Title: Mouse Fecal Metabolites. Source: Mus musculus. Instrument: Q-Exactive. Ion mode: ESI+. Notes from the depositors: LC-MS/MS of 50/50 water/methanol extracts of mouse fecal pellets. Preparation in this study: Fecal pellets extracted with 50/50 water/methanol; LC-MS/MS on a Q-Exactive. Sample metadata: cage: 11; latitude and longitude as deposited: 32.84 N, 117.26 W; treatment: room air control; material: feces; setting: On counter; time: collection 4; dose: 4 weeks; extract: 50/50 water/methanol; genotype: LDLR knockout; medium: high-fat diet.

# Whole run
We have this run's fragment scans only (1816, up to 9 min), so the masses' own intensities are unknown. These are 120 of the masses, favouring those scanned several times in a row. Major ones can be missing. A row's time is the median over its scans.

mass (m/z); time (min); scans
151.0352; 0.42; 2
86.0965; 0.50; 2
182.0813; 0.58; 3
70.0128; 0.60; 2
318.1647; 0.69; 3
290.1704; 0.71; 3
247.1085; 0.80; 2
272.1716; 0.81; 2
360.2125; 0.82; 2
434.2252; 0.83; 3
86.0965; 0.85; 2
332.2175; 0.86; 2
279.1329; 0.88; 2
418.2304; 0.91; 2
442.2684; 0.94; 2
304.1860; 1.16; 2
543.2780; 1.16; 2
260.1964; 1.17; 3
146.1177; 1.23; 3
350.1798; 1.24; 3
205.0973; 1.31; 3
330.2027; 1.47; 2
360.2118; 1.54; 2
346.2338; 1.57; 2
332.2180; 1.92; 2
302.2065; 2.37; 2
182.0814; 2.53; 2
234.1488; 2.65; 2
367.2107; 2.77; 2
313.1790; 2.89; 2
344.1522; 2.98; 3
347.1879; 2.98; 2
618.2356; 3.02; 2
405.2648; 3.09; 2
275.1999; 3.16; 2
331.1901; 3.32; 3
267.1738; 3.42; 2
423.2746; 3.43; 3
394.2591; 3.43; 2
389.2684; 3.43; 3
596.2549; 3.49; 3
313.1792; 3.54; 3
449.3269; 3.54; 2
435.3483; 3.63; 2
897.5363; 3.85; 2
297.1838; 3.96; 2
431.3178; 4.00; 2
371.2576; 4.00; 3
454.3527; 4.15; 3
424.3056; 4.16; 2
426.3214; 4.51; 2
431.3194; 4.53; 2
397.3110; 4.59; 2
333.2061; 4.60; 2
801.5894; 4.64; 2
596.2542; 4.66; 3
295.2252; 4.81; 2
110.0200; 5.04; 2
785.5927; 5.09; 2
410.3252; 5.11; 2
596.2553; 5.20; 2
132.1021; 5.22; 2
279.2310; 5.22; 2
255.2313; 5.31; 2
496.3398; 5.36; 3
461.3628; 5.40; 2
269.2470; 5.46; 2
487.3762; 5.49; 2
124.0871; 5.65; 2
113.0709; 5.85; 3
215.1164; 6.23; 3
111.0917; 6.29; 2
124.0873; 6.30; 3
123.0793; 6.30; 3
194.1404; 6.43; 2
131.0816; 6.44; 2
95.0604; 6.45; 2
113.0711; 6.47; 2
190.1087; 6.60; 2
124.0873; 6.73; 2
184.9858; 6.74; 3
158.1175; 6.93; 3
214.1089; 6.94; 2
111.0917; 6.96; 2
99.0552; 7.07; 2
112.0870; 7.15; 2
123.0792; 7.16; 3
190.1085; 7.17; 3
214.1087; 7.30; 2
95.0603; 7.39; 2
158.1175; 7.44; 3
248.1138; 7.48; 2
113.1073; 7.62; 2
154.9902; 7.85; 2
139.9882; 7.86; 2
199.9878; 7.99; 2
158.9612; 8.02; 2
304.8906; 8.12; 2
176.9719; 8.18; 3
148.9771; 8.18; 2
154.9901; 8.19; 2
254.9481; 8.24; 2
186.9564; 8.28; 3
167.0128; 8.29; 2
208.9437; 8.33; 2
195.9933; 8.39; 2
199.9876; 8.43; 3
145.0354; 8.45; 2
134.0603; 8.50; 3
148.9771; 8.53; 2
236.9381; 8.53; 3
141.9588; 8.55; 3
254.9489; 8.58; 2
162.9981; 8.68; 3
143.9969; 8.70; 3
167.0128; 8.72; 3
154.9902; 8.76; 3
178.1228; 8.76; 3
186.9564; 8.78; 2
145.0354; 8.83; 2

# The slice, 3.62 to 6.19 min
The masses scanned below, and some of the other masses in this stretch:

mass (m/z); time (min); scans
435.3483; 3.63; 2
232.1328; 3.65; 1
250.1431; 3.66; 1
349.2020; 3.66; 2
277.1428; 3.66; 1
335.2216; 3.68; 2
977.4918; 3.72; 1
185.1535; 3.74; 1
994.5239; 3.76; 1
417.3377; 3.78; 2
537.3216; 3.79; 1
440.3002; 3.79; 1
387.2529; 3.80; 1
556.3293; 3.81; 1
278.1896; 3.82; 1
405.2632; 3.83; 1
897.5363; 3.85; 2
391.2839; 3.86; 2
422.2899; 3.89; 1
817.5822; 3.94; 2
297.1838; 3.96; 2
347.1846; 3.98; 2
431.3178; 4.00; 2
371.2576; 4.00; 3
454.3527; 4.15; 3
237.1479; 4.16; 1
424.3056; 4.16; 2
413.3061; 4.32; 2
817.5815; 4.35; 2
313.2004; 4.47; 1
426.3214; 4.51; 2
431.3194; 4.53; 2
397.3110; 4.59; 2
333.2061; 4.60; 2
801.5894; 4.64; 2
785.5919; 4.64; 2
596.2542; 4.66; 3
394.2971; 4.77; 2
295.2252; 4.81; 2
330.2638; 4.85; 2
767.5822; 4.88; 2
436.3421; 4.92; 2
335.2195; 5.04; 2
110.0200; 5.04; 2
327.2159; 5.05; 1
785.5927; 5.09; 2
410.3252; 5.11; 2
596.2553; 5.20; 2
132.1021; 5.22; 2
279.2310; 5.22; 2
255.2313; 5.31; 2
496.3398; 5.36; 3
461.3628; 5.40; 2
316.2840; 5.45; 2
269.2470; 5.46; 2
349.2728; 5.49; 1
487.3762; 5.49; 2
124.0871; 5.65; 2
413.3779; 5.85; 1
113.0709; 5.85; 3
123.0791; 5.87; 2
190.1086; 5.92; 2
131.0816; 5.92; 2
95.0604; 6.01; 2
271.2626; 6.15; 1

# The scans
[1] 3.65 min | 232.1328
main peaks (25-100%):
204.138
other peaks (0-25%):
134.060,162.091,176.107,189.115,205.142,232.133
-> The ion is C14H18NO2+.
Fragment ions:
176.107 C11H14NO+
204.138 C13H18NO+
232.133 C14H18NO2+ precursor

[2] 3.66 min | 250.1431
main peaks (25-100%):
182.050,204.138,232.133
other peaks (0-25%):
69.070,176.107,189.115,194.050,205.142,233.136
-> The ion is C14H20NO3+.
Fragment ions:
69.070 C5H9+
176.107 C11H14NO+
204.138 C13H18NO+
232.133 C14H18NO2+

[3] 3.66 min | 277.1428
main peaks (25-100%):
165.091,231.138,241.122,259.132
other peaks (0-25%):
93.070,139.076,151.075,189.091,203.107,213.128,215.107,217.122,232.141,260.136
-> Likely formula C16H20O4 ([M+H]+, ion C16H21O4+).
Ranked candidates:
0.21 CC1=C(C)C(=O)C(CCC2(C)CCC(=O)O2)=C(C)C1=O as [M+H]+
0.16 CC(=CCC1=C(C)C(=O)C(C)=C(C)C1=O)CCC(=O)O as [M+H]+
0.07 Tocopheronic acid, CC1=C(C)C(=O)C(CCC(C)(O)CCC(=O)O)=C(C)C1=O as [M+H-H2O]+
0.56 something else
Fragment ions:
93.070 C7H9+
139.076 C8H11O2+
151.075 C9H11O2+
165.091 C10H13O2+
189.091 C12H13O2+
203.107 C13H15O2+
213.128 C15H17O+
215.107 C14H15O2+
217.122 C14H17O2+
231.138 C15H19O2+
241.122 C16H17O2+
259.132 C16H19O3+

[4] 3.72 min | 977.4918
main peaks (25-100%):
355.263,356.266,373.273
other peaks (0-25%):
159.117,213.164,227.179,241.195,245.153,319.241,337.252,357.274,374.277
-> The ion is C48H81O16S2+. Class: Steroids and steroid derivatives.
Ranked candidates for C24H40O8S [2M+H]+:
0.13 Cholic acid 3-sulfate, CC(CCC(=O)O)C1CCC2C3C(O)CC4CC(OS(=O)(=O)O)CCC4(C)C3CC(O)C12C
0.87 something else
Fragment ions:
213.164 C16H21+
337.252 C24H33O+
355.263 C24H35O2+
373.273 C24H37O3+

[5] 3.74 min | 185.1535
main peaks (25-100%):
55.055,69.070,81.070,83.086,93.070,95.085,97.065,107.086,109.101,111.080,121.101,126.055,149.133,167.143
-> Likely delta-Undecalactone, CCCCCCC1CCCC(=O)O1 or a close isomer (C11H20O2, [M+H]+).
Ranked candidates:
0.16 delta-Undecalactone, CCCCCCC1CCCC(=O)O1 as [M+H]+
0.06 11-hydroxyundecanoic acid, O=C(O)CCCCCCCCCCO as [M+H-H2O]+
0.04 CCCCCCC1(C)CCC(=O)O1 as [M+H]+
0.74 something else
Fragment ions:
55.055 C4H7+
69.070 C5H9+
81.070 C6H9+
83.086 C6H11+
93.070 C7H9+
95.085 C7H11+
97.065 C6H9O+
107.086 C8H11+
109.101 C8H13+
111.080 C7H11O+
121.101 C9H13+
149.133 C11H17+
167.143 C11H19O+

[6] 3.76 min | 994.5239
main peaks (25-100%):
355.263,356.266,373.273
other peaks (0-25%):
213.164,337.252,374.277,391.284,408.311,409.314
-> The ion is C48H84NO16S2+. This ion alone may not settle the call.
Fragment ions:
337.252 C24H33O+
355.263 C24H35O2+
373.273 C24H37O3+
391.284 C24H39O4+
408.311 C24H42NO4+

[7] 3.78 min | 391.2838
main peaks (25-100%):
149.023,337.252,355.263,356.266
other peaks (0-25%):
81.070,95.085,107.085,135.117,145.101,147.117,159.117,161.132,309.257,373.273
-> Neutral formula C24H40O5 ([M+H-H2O]+); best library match cholic acid, SMILES CC(CCC(=O)O)C1CCC2C3C(O)CC4CC(O)CCC4(C)C3CC(O)C12C. Alternative with the same formula: Muricholic acid (CC(CCC(=O)O)C1CCC2C3C(O)C(O)C4CC(O)CCC4(C)C3CCC12C). Class: Lipids and lipid-like molecules > Steroids and steroid derivatives.
Fragment ions:
81.070 C6H9+
95.085 C7H11+
107.085 C8H11+
135.117 C10H15+
145.101 C11H13+
147.117 C11H15+
149.023 C8H5O3+
159.117 C12H15+
161.132 C12H17+
309.257 C23H33+
337.252 C24H33O+
355.263 C24H35O2+
373.273 C24H37O3+

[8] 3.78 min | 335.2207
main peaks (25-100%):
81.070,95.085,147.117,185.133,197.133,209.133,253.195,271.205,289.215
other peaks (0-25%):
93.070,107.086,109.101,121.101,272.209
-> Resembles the [M+H]+ spectrum of 7beta,18-Dihydroxykaurenolide (C=C1CC23CC1CCC2C1(C)CCCC2(CO)C(=O)OC(C21)C3O, m/z 333.2060); the precursor differs by +H2. Ion C20H31O4+, neutral C20H30O4. The scaffold is a hypothesis.
Fragment ions:
81.070 C6H9+
93.070 C7H9+
95.085 C7H11+
107.086 C8H11+
109.101 C8H13+
121.101 C9H13+
147.117 C11H15+
185.133 C14H17+
253.195 C19H25+
271.205 C19H27O+
289.215 C19H29O2+

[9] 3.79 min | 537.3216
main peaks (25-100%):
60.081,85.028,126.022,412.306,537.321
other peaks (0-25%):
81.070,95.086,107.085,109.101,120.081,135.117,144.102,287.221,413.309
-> Likely formula C25H48N2O8S ([M+H]+, ion C25H49N2O8S+). Class: Fatty Acyls.
Ranked candidates for C25H48N2O8S [M+H]+:
0.21 C[N+](C)(C)CC(CC(=O)[O-])OC(=O)CCCCCCCCCCCCCCC(=O)NCCS(=O)(=O)O (in silico)
0.79 something else
Fragment ions:
60.081 C3H10N+
81.070 C6H9+
85.028 C4H5O2+
95.086 C7H11+
107.085 C8H11+
109.101 C8H13+
120.081 C8H10N+
126.022 C2H8NO3S+
135.117 C10H15+
144.102 C7H14NO2+
287.221 C16H31O4+
412.306 C23H42NO5+
537.321 C25H49N2O8S+ precursor

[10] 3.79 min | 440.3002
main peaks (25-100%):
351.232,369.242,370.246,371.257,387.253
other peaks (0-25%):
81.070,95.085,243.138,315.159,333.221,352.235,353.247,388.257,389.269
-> Likely formula C24H38O6 ([M+NH4]+, ion C24H42NO6+). Class: Steroids and steroid derivatives.
Ranked candidates for C24H38O6 [M+NH4]+:
0.08 CC(CCC(=O)O)C1CCC2C3C(=O)C(O)C4CC(O)CCC4(C)C3CC(O)C12C
0.05 CC(CCC(=O)O)C1CCC2C3C(O)CC4CC(O)CCC4(C)C3C(O)C(=O)C12C
0.87 something else
Fragment ions:
81.070 C6H9+
95.085 C7H11+
351.232 C24H31O2+
369.242 C24H33O3+
387.253 C24H35O4+

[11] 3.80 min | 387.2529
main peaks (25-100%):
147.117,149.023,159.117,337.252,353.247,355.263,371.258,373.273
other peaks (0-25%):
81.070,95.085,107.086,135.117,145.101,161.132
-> Comes out with scan 10, and the two masses fit one molecule, C24H38O6, as [M+NH4]+ there and [M+H-2H2O]+ here. So this ion is probably C24H35O4+.
Fragment ions:
81.070 C6H9+
95.085 C7H11+
107.086 C8H11+
135.117 C10H15+
145.101 C11H13+
147.117 C11H15+
159.117 C12H15+
161.132 C12H17+

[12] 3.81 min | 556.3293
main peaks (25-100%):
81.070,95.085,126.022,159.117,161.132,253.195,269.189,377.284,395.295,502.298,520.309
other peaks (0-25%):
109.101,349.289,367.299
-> Likely formula C29H49NO7S ([M+H]+, ion C29H50NO7S+).
Fragment ions:
81.070 C6H9+
95.085 C7H11+
109.101 C8H13+
126.022 C2H8NO3S+
159.117 C12H15+
161.132 C12H17+
253.195 C19H25+
269.189 C19H25O+
349.289 C26H37+
367.299 C26H39O+
377.284 C27H37O+
395.295 C27H39O2+
502.298 C29H44NO4S+
520.309 C29H46NO5S+

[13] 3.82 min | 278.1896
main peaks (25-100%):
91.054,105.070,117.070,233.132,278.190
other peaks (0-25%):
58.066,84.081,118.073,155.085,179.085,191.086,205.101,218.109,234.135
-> Neutral formula C20H23N ([M+H]+); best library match Amitriptyline, SMILES c12ccccc1CCc1ccccc1C2=CCCN(C)C.
Fragment ions:
58.066 C3H8N+ dimethyliminium
84.081 C5H10N+
91.054 C7H7+ benzyl/tropylium
105.070 C8H9+
117.070 C9H9+
155.085 C12H11+
179.085 C14H11+
191.086 C15H11+
205.101 C16H13+
233.132 C18H17+
278.190 C20H24N+ precursor

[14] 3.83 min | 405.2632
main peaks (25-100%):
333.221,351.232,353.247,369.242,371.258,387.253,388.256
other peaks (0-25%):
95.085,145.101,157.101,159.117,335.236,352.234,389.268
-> Comes out with scan 10, and the two masses fit one molecule, C24H38O6, as [M+NH4]+ there and [M+H-H2O]+ here. The ion is then C24H37O5+.
Fragment ions:
95.085 C7H11+
145.101 C11H13+
157.101 C12H13+
159.117 C12H15+
333.221 C24H29O+
351.232 C24H31O2+
369.242 C24H33O3+
387.253 C24H35O4+

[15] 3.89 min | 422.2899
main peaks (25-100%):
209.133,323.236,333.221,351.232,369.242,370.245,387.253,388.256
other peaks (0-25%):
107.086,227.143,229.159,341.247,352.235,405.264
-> Tentatively 3a-7,12-diketo-cholanic-acid, CC(CCC(=O)O)C1CCC2C3C(=O)CC4CC(O)CCC4(C)C3CC(=O)C12C or a related isomer (C24H36O5, [M+NH4]+).
Ranked candidates for C24H36O5 [M+NH4]+:
0.34 3a-7,12-diketo-cholanic-acid, CC(CCC(=O)O)C1CCC2C3C(=O)CC4CC(O)CCC4(C)C3CC(=O)C12C
0.05 3alpha-Hydroxy-1,7-dioxo-5beta-cholan-24-oic Acid, CC(CCC(=O)O)C1CCC2C3C(=O)CC4CC(O)CC(=O)C4(C)C3CCC12C
0.03 CC(CCC(=O)O)C1CCC2C3CC(=O)C4CC(=O)CCC4(C)C3CC(O)C12C
0.58 something else
Fragment ions:
107.086 C8H11+
209.133 C16H17+
227.143 C16H19O+
229.159 C16H21O+
323.236 C23H31O+
333.221 C24H29O+
341.247 C23H33O2+
351.232 C24H31O2+
369.242 C24H33O3+
387.253 C24H35O4+
405.264 C24H37O5+

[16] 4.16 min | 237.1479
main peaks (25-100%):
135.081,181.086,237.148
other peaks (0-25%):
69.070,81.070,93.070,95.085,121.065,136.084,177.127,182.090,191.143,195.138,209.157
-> The ion is C14H21O3+.
Fragment ions:
69.070 C5H9+
81.070 C6H9+
93.070 C7H9+
95.085 C7H11+
121.065 C8H9O+
135.081 C9H11O+
177.127 C12H17O+
181.086 C10H13O3+
191.143 C13H19O+
195.138 C12H19O2+
237.148 C14H21O3+ precursor

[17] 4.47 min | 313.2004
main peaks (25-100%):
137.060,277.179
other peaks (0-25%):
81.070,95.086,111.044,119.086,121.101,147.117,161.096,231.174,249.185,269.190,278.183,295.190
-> The ion is C17H29O5+.
Fragment ions:
81.070 C6H9+
95.086 C7H11+
111.044 C6H7O2+
119.086 C9H11+
121.101 C9H13+
137.060 C8H9O2+
147.117 C11H15+
161.096 C11H13O+
231.174 C16H23O+
249.185 C16H25O2+
277.179 C17H25O3+
295.190 C17H27O4+

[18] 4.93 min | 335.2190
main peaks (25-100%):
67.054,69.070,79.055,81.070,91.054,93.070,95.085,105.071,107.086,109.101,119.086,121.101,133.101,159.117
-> Tentative: 7-hydroxy-1,4a-dimethyl-9-oxo-7-propan-2-yl-2,3,4,4b,5,6,10,10a-octahydrophenanthrene-1-carboxylic acid (C20H30O4, [M+H]+), CC(C)C1(O)C=C2C(=O)CC3C(C)(C(=O)O)CCCC3(C)C2CC1, or a close isomer. Could also be 14-deoxyandrographolide (C=C1CCC2C(C)(CO)C(O)CCC2(C)C1CCC1=CCOC1=O). Belongs to Lipids and lipid-like molecules > Prenol lipids.
Fragment ions:
67.054 C5H7+
69.070 C5H9+
79.055 C6H7+
81.070 C6H9+
91.054 C7H7+
93.070 C7H9+
95.085 C7H11+
105.071 C8H9+
107.086 C8H11+
109.101 C8H13+
119.086 C9H11+
121.101 C9H13+
133.101 C10H13+
159.117 C12H15+

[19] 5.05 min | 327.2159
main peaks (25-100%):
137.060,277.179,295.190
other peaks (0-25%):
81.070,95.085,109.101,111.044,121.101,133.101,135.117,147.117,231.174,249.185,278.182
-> Likely formula C18H30O5 ([M+H]+, ion C18H31O5+).
Ranked candidates for C18H30O5 [M+H]+:
0.41 11-(2-methoxy-3,4-dimethyl-5-oxofuran-2-yl)undecanoic acid, COC1(CCCCCCCCCCC(=O)O)OC(=O)C(C)=C1C
0.11 COC(=O)CCCCCCCCCCC1(O)OC(=O)C(C)=C1C
0.48 something else
Fragment ions:
81.070 C6H9+
95.085 C7H11+
109.101 C8H13+
111.044 C6H7O2+
121.101 C9H13+
133.101 C10H13+
135.117 C10H15+
137.060 C8H9O2+
147.117 C11H15+
231.174 C16H23O+
249.185 C16H25O2+
277.179 C17H25O3+
295.190 C17H27O4+

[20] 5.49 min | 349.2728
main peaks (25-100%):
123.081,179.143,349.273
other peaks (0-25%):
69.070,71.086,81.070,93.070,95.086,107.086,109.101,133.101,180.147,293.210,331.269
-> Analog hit: FA 18:3;O | [M+H]+ | delta +54.0470 | +C4H6. So [M+H]+ of C22H36O3. Treat the relationship as a lead only.
Fragment ions:
69.070 C5H9+
71.086 C5H11+
81.070 C6H9+
93.070 C7H9+
95.086 C7H11+
107.086 C8H11+
109.101 C8H13+
133.101 C10H13+
179.143 C12H19O+
349.273 C22H37O3+ precursor

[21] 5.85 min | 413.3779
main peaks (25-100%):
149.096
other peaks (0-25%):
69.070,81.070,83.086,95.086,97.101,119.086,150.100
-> The ion is C29H49O+.
Fragment ions:
69.070 C5H9+
83.086 C6H11+
95.086 C7H11+
97.101 C7H13+
119.086 C9H11+
149.096 C10H13O+

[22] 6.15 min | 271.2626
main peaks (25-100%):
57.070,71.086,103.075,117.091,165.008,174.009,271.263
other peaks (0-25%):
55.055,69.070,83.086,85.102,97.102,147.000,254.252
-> Likely formula C17H34O2 ([M+H]+, ion C17H35O2+). Class: Fatty Acyls.
Fragment ions:
55.055 C4H7+
57.070 C4H9+
69.070 C5H9+
71.086 C5H11+
83.086 C6H11+
85.102 C6H13+
97.102 C7H13+
103.075 C5H11O2+
117.091 C6H13O2+
271.263 C17H35O2+ precursor

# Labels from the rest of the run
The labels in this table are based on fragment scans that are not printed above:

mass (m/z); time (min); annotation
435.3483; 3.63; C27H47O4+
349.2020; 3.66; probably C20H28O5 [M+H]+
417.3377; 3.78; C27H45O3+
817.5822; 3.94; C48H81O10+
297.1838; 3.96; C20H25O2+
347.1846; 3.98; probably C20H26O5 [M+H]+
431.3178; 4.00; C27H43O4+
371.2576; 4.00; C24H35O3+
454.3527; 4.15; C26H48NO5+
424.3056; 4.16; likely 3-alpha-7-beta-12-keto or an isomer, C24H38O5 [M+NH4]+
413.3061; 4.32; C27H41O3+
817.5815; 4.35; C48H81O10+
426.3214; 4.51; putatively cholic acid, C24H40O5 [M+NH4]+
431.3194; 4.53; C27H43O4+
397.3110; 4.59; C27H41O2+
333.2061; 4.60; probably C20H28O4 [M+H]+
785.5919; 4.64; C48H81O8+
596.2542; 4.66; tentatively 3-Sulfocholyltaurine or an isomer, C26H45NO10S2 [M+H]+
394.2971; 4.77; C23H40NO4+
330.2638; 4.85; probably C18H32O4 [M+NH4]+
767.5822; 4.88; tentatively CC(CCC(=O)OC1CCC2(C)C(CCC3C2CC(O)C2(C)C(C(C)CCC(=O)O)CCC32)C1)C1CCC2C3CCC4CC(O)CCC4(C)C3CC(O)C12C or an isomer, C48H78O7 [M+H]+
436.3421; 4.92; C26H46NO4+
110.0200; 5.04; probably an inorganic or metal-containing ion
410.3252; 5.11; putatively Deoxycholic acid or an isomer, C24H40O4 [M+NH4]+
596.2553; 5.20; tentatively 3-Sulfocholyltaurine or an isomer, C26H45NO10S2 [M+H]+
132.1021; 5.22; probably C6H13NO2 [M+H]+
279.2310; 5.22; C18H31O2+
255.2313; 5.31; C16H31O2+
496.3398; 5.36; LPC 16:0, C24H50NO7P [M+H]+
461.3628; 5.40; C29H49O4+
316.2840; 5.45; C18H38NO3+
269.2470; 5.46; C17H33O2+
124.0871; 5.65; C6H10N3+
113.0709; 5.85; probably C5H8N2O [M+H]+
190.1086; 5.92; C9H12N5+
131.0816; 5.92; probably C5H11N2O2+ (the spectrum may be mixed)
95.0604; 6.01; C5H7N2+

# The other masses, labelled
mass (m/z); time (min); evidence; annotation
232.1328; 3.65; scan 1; C14H18NO2+
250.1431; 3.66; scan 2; C14H20NO3+
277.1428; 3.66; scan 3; probably C16H20O4 [M+H]+
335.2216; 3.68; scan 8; probably C20H30O4 [M+H]+
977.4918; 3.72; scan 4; C48H81O16S2+
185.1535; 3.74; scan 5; likely delta-Undecalactone or an isomer, C11H20O2 [M+H]+
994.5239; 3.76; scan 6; probably C48H84NO16S2+
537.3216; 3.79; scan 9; probably C25H48N2O8S [M+H]+
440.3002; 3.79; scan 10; probably C24H38O6 [M+NH4]+
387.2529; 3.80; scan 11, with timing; probably [M+H-2H2O]+ of the molecule that gives 440.3002 (C24H38O6)
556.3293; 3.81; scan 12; probably C29H49NO7S [M+H]+
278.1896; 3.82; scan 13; putatively Amitriptyline, C20H23N [M+H]+
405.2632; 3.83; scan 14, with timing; probably [M+H]+ of the molecule that gives 422.2899 (tentatively 3a-7,12-diketo-cholanic-acid or an isomer)
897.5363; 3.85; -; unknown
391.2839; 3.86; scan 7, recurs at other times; putatively cholic acid or an isomer, C24H40O5 [M+H-H2O]+ (perhaps background, or a peak's tail)
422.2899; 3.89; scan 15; tentatively 3a-7,12-diketo-cholanic-acid or an isomer, C24H36O5 [M+NH4]+
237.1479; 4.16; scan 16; C14H21O3+
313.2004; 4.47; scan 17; C17H29O5+
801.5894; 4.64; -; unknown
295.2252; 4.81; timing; probably [M+H-H2O]+ of the molecule that gives 330.2638 (C18H32O4)
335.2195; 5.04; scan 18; tentatively 7-hydroxy-1,4a-dimethyl-9-oxo-7-propan-2-yl-2,3,4,4b,5,6,10,10a-octahydrophenanthrene-1-carboxylic acid or an isomer, C20H30O4 [M+H]+
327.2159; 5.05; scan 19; probably C18H30O5 [M+H]+
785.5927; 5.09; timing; probably [2M+H]+ of the molecule that gives 410.3252 (putatively Deoxycholic acid or an isomer)
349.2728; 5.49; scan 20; probably C22H36O3 [M+H]+
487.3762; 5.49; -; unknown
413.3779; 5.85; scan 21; C29H49O+
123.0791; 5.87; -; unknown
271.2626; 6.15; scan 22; probably C17H34O2 [M+H]+

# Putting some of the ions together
- At 3.79 min, 2 masses probably come from one molecule, C24H38O6: 440.3002 [M+NH4]+ and 387.2529 [M+H-2H2O]+.
- At 3.89 min, 2 masses probably come from one molecule, tentatively 3a-7,12-diketo-cholanic-acid or an isomer (C24H36O5): 422.2899 [M+NH4]+ and 405.2632 [M+H]+.
- At 4.85 min, 2 masses probably come from one molecule, C18H32O4: 330.2638 [M+NH4]+ and 295.2252 [M+H-H2O]+.
- At 5.11 min, 2 masses probably come from one molecule, putatively Deoxycholic acid or an isomer (C24H40O4): 410.3252 [M+NH4]+ and 785.5927 [2M+H]+.